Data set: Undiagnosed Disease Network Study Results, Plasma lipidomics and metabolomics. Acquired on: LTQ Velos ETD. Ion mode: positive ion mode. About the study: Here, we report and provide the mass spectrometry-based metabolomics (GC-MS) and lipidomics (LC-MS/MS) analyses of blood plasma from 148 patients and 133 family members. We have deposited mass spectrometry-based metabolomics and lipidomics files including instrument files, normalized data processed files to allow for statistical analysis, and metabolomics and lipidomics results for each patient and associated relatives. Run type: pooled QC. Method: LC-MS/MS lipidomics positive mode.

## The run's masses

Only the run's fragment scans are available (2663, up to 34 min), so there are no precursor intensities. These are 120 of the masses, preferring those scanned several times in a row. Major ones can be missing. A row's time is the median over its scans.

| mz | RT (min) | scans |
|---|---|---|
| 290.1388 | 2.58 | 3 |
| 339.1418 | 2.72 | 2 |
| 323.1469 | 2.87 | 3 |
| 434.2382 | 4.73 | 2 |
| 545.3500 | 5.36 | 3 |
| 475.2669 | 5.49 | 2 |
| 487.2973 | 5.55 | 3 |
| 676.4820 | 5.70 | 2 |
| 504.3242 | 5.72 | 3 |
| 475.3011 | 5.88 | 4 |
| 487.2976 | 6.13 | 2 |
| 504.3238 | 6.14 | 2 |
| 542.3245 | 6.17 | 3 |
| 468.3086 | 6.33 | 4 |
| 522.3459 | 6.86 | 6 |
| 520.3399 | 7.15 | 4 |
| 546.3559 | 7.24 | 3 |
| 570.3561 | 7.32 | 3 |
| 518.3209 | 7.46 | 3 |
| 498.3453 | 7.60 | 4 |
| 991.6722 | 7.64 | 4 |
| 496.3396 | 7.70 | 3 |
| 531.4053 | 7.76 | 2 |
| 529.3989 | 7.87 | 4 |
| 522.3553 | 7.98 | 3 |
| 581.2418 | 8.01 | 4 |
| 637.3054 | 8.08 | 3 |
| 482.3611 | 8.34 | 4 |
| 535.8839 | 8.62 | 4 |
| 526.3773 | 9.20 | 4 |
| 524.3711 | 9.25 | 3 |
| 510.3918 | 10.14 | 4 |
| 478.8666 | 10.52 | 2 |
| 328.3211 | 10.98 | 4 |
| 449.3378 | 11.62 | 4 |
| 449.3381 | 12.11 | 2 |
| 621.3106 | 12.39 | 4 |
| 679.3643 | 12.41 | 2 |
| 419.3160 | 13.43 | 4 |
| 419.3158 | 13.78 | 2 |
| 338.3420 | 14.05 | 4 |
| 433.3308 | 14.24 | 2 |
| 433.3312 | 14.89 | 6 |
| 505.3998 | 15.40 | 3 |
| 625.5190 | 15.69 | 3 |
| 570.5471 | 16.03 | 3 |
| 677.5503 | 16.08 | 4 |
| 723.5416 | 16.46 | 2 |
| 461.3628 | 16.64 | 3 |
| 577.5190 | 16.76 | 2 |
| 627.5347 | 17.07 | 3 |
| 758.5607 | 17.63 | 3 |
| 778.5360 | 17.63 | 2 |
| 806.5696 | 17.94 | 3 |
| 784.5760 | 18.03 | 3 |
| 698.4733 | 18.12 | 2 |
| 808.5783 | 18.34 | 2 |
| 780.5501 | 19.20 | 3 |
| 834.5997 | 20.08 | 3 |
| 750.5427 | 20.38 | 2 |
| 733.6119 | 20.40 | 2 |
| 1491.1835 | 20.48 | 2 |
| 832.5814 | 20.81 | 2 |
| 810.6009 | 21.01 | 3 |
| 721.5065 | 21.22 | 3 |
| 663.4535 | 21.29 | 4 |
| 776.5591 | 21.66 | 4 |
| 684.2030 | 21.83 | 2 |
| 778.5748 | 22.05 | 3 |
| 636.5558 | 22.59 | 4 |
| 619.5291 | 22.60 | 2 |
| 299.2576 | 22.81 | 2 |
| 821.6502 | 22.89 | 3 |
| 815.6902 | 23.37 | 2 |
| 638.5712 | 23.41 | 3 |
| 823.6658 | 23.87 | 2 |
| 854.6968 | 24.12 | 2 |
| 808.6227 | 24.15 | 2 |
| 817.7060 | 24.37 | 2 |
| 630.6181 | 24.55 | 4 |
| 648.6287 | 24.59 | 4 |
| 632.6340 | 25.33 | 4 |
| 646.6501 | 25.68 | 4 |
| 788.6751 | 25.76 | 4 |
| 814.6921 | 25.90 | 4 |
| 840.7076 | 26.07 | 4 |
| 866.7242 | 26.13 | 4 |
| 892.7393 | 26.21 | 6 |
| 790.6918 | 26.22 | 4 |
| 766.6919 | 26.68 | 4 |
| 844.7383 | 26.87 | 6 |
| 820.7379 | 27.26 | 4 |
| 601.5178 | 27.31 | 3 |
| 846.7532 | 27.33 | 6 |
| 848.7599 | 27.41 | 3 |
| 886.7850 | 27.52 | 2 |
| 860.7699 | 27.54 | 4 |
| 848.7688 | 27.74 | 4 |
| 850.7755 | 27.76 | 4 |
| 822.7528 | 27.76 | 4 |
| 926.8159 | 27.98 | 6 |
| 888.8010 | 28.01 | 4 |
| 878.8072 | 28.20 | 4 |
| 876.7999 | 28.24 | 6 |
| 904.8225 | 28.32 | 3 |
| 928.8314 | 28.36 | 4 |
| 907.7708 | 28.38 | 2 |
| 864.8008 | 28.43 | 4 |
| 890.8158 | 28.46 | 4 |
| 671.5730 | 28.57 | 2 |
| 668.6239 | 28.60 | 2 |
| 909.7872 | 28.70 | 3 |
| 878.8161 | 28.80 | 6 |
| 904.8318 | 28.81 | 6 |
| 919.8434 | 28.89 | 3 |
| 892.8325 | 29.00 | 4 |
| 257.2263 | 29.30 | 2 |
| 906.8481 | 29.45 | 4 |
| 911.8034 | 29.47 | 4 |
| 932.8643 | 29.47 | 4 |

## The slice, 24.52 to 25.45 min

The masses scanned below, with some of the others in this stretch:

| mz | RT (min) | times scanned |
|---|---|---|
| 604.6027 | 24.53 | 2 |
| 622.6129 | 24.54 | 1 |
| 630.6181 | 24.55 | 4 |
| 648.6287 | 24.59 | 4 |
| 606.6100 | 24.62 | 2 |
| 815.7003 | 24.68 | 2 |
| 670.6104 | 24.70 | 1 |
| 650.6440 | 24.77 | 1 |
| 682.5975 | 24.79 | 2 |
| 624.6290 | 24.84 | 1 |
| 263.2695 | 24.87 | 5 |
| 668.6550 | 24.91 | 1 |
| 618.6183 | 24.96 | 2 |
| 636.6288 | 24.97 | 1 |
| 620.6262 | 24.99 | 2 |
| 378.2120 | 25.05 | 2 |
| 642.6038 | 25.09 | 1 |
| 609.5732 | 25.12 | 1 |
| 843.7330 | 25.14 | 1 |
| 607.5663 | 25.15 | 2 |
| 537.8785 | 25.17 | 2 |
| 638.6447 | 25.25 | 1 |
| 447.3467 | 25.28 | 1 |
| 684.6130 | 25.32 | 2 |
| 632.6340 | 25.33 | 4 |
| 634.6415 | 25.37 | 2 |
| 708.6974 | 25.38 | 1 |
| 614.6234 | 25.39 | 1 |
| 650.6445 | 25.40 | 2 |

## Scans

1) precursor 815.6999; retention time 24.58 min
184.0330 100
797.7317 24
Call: Ion formula C47H96N2O6P+; adduct and structure open. Some main peaks are unassigned, so the spectrum may be mixed.

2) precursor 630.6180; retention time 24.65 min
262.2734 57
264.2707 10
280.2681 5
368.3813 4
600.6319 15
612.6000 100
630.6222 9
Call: Ion formula probably C42H80NO2+. A better scan would help confirm this.

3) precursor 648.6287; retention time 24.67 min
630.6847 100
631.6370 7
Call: Ion formula probably C42H82NO3+. Some main peaks are unassigned, so the spectrum may be mixed.

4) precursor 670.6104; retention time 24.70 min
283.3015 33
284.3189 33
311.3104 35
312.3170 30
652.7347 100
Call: Ion formula C42H81NNaO3+; adduct and structure open. This ion alone may not settle the call.

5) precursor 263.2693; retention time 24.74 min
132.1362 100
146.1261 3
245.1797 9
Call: Ion formula probably C14H35N2O2+. A better scan would help confirm this. Some main peaks are unassigned, so the spectrum may be mixed.

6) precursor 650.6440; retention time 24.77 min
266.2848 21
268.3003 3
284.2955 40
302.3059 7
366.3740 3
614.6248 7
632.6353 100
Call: Peaks explained: 632.6353 C42H82NO2+, 284.2955 C18H38NO+. A weak lead: Cer 42:1;O2, C42H83NO3, [M+H]+. Confidence 0.67.

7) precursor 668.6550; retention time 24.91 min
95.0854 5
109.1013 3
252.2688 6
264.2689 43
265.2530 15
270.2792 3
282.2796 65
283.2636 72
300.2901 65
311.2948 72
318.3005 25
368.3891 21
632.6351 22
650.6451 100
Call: Fragments: 650.6451 C42H84NO3+, 311.2948 C20H39O2+, 283.2636 C18H35O2+, 282.2796 C18H36NO+. Likely the lipid Cer 42:0;O3 (C42H85NO4, [M+H]+). Confidence 0.75.

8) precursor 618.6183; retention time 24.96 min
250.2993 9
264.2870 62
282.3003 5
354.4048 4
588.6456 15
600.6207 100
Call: Reads as inorganic or metal-containing ion. A better scan would help confirm this. Confidence 0.78.

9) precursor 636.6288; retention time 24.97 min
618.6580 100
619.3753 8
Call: Ion formula probably C41H82NO3+. This ion alone may not settle the call. Some main peaks are unassigned, so the spectrum may be mixed.

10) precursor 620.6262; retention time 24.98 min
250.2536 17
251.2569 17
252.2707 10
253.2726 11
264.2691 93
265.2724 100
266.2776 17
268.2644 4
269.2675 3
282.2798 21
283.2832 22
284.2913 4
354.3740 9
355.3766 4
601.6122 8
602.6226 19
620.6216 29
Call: Ion formula probably C41H80NO2+. What was isolated is the M+2 isotope of that ion.

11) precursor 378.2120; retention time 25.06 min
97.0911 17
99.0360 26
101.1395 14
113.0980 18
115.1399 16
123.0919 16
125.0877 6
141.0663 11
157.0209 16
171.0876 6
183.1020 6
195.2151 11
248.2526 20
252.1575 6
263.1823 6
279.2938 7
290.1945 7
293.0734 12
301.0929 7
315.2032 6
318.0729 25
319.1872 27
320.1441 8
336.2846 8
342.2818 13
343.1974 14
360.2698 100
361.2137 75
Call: Ion formula probably C17H32NO8+. A better scan would help confirm this.

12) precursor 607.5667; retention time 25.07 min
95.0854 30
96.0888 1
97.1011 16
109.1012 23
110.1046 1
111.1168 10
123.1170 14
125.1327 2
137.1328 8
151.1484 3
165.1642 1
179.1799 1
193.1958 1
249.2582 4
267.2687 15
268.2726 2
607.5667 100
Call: Assigned product ions: 109.1012 C8H13+, 97.1011 C7H13+, 95.0854 C7H11+. Ion formula C39H75O4+; adduct and structure open. Confidence 1.00.

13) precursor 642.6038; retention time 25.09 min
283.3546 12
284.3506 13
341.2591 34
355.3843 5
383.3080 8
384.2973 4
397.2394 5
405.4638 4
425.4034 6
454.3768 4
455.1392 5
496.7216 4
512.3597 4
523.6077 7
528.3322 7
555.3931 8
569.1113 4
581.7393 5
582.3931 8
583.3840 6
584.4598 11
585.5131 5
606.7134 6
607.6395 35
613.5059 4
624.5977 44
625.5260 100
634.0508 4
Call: Ion formula probably C39H80NO5+. A better scan would help confirm this.

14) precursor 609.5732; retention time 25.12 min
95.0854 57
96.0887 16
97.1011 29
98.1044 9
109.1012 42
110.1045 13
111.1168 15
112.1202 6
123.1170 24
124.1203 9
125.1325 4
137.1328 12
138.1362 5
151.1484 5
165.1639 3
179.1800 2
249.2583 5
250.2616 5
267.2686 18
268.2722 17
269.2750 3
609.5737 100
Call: Low-mass fragments fit 123.1170 C9H15+, 111.1168 C8H15+, 109.1012 C8H13+, 97.1011 C7H13+, 95.0854 C7H11+.

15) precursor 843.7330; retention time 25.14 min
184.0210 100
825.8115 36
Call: Ion formula C49H100N2O6P+; adduct and structure open. A better scan would help confirm this. Some main peaks are unassigned, so the spectrum may be mixed.

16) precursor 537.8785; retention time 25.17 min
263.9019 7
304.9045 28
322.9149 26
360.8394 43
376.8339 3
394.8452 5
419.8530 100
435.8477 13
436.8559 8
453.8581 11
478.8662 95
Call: Reads as inorganic or metal-containing ion. Confidence 0.80.

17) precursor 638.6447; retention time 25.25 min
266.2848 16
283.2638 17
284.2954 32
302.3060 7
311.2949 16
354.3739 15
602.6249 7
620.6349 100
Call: Fragments: 620.6349 C41H82NO2+, 284.2954 C18H38NO+. Likely the lipid Cer 41:0;O2 (C41H83NO3, [M+H]+). Confidence 0.81.

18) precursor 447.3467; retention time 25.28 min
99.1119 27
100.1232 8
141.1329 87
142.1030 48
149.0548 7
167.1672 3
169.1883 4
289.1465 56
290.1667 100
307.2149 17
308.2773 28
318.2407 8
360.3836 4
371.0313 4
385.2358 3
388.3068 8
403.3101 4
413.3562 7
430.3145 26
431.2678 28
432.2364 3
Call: Ion formula probably C28H47O4+. A better scan would help confirm this. Some main peaks are unassigned, so the spectrum may be mixed.

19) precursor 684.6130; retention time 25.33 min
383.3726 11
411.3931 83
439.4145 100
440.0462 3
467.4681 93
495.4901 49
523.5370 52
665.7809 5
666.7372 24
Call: Ion formula probably C41H82NO6+. A better scan would help confirm this.

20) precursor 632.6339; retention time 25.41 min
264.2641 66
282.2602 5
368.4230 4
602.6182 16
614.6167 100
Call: Ion formula C42H82NO2+; adduct and structure open. A better scan would help confirm this.

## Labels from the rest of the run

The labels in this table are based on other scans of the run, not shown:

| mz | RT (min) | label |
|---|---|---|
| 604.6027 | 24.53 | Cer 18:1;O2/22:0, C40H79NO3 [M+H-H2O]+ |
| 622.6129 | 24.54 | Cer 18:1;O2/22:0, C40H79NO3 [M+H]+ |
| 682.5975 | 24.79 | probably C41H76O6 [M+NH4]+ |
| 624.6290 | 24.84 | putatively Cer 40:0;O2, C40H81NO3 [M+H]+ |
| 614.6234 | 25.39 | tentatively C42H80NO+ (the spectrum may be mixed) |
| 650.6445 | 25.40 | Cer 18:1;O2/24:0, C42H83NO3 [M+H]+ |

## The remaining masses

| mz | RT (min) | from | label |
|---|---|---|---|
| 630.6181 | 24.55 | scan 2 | tentatively C42H80NO2+ |
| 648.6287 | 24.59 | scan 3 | tentatively C42H82NO3+ (the spectrum may be mixed) |
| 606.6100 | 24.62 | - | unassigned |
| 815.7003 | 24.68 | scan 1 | probably C47H96N2O6P+ (the spectrum may be mixed) |
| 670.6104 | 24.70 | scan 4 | probably C42H81NNaO3+ |
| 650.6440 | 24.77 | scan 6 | tentatively Cer 42:1;O2, C42H83NO3 [M+H]+ |
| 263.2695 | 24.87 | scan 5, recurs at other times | tentatively C14H35N2O2+ (the spectrum may be mixed) (perhaps background, or a peak's tail) |
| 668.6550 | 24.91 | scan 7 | likely Cer 42:0;O3, C42H85NO4 [M+H]+ |
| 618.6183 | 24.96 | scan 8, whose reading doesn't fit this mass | unassigned |
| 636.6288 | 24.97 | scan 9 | tentatively C41H82NO3+ (the spectrum may be mixed) |
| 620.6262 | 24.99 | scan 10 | perhaps an isotope peak of C41H80NO2+ |
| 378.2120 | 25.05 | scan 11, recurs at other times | tentatively C17H32NO8+ (perhaps background, or a peak's tail) |
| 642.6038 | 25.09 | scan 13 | tentatively C39H80NO5+ |
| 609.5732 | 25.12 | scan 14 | unassigned |
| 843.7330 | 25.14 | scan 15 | probably C49H100N2O6P+ (the spectrum may be mixed) |
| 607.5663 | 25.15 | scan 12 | C39H75O4+ |
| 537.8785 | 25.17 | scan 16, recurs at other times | probably an inorganic or metal-containing ion (perhaps background, or a peak's tail) |
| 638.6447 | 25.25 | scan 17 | likely Cer 41:0;O2, C41H83NO3 [M+H]+ |
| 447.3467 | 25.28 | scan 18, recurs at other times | tentatively C28H47O4+ (the spectrum may be mixed) (perhaps background, or a peak's tail) |
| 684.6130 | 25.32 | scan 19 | tentatively C41H82NO6+ |
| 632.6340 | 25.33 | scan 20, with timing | probably [M+H-H2O]+ of the molecule that gives 650.6445 (Cer 18:1;O2/24:0) |
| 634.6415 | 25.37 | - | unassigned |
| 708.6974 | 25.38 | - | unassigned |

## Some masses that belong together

- At 25.40 min, 2 masses probably come from one molecule, Cer 18:1;O2/24:0 (C42H83NO3): 650.6445 [M+H]+ and 632.6340 [M+H-H2O]+.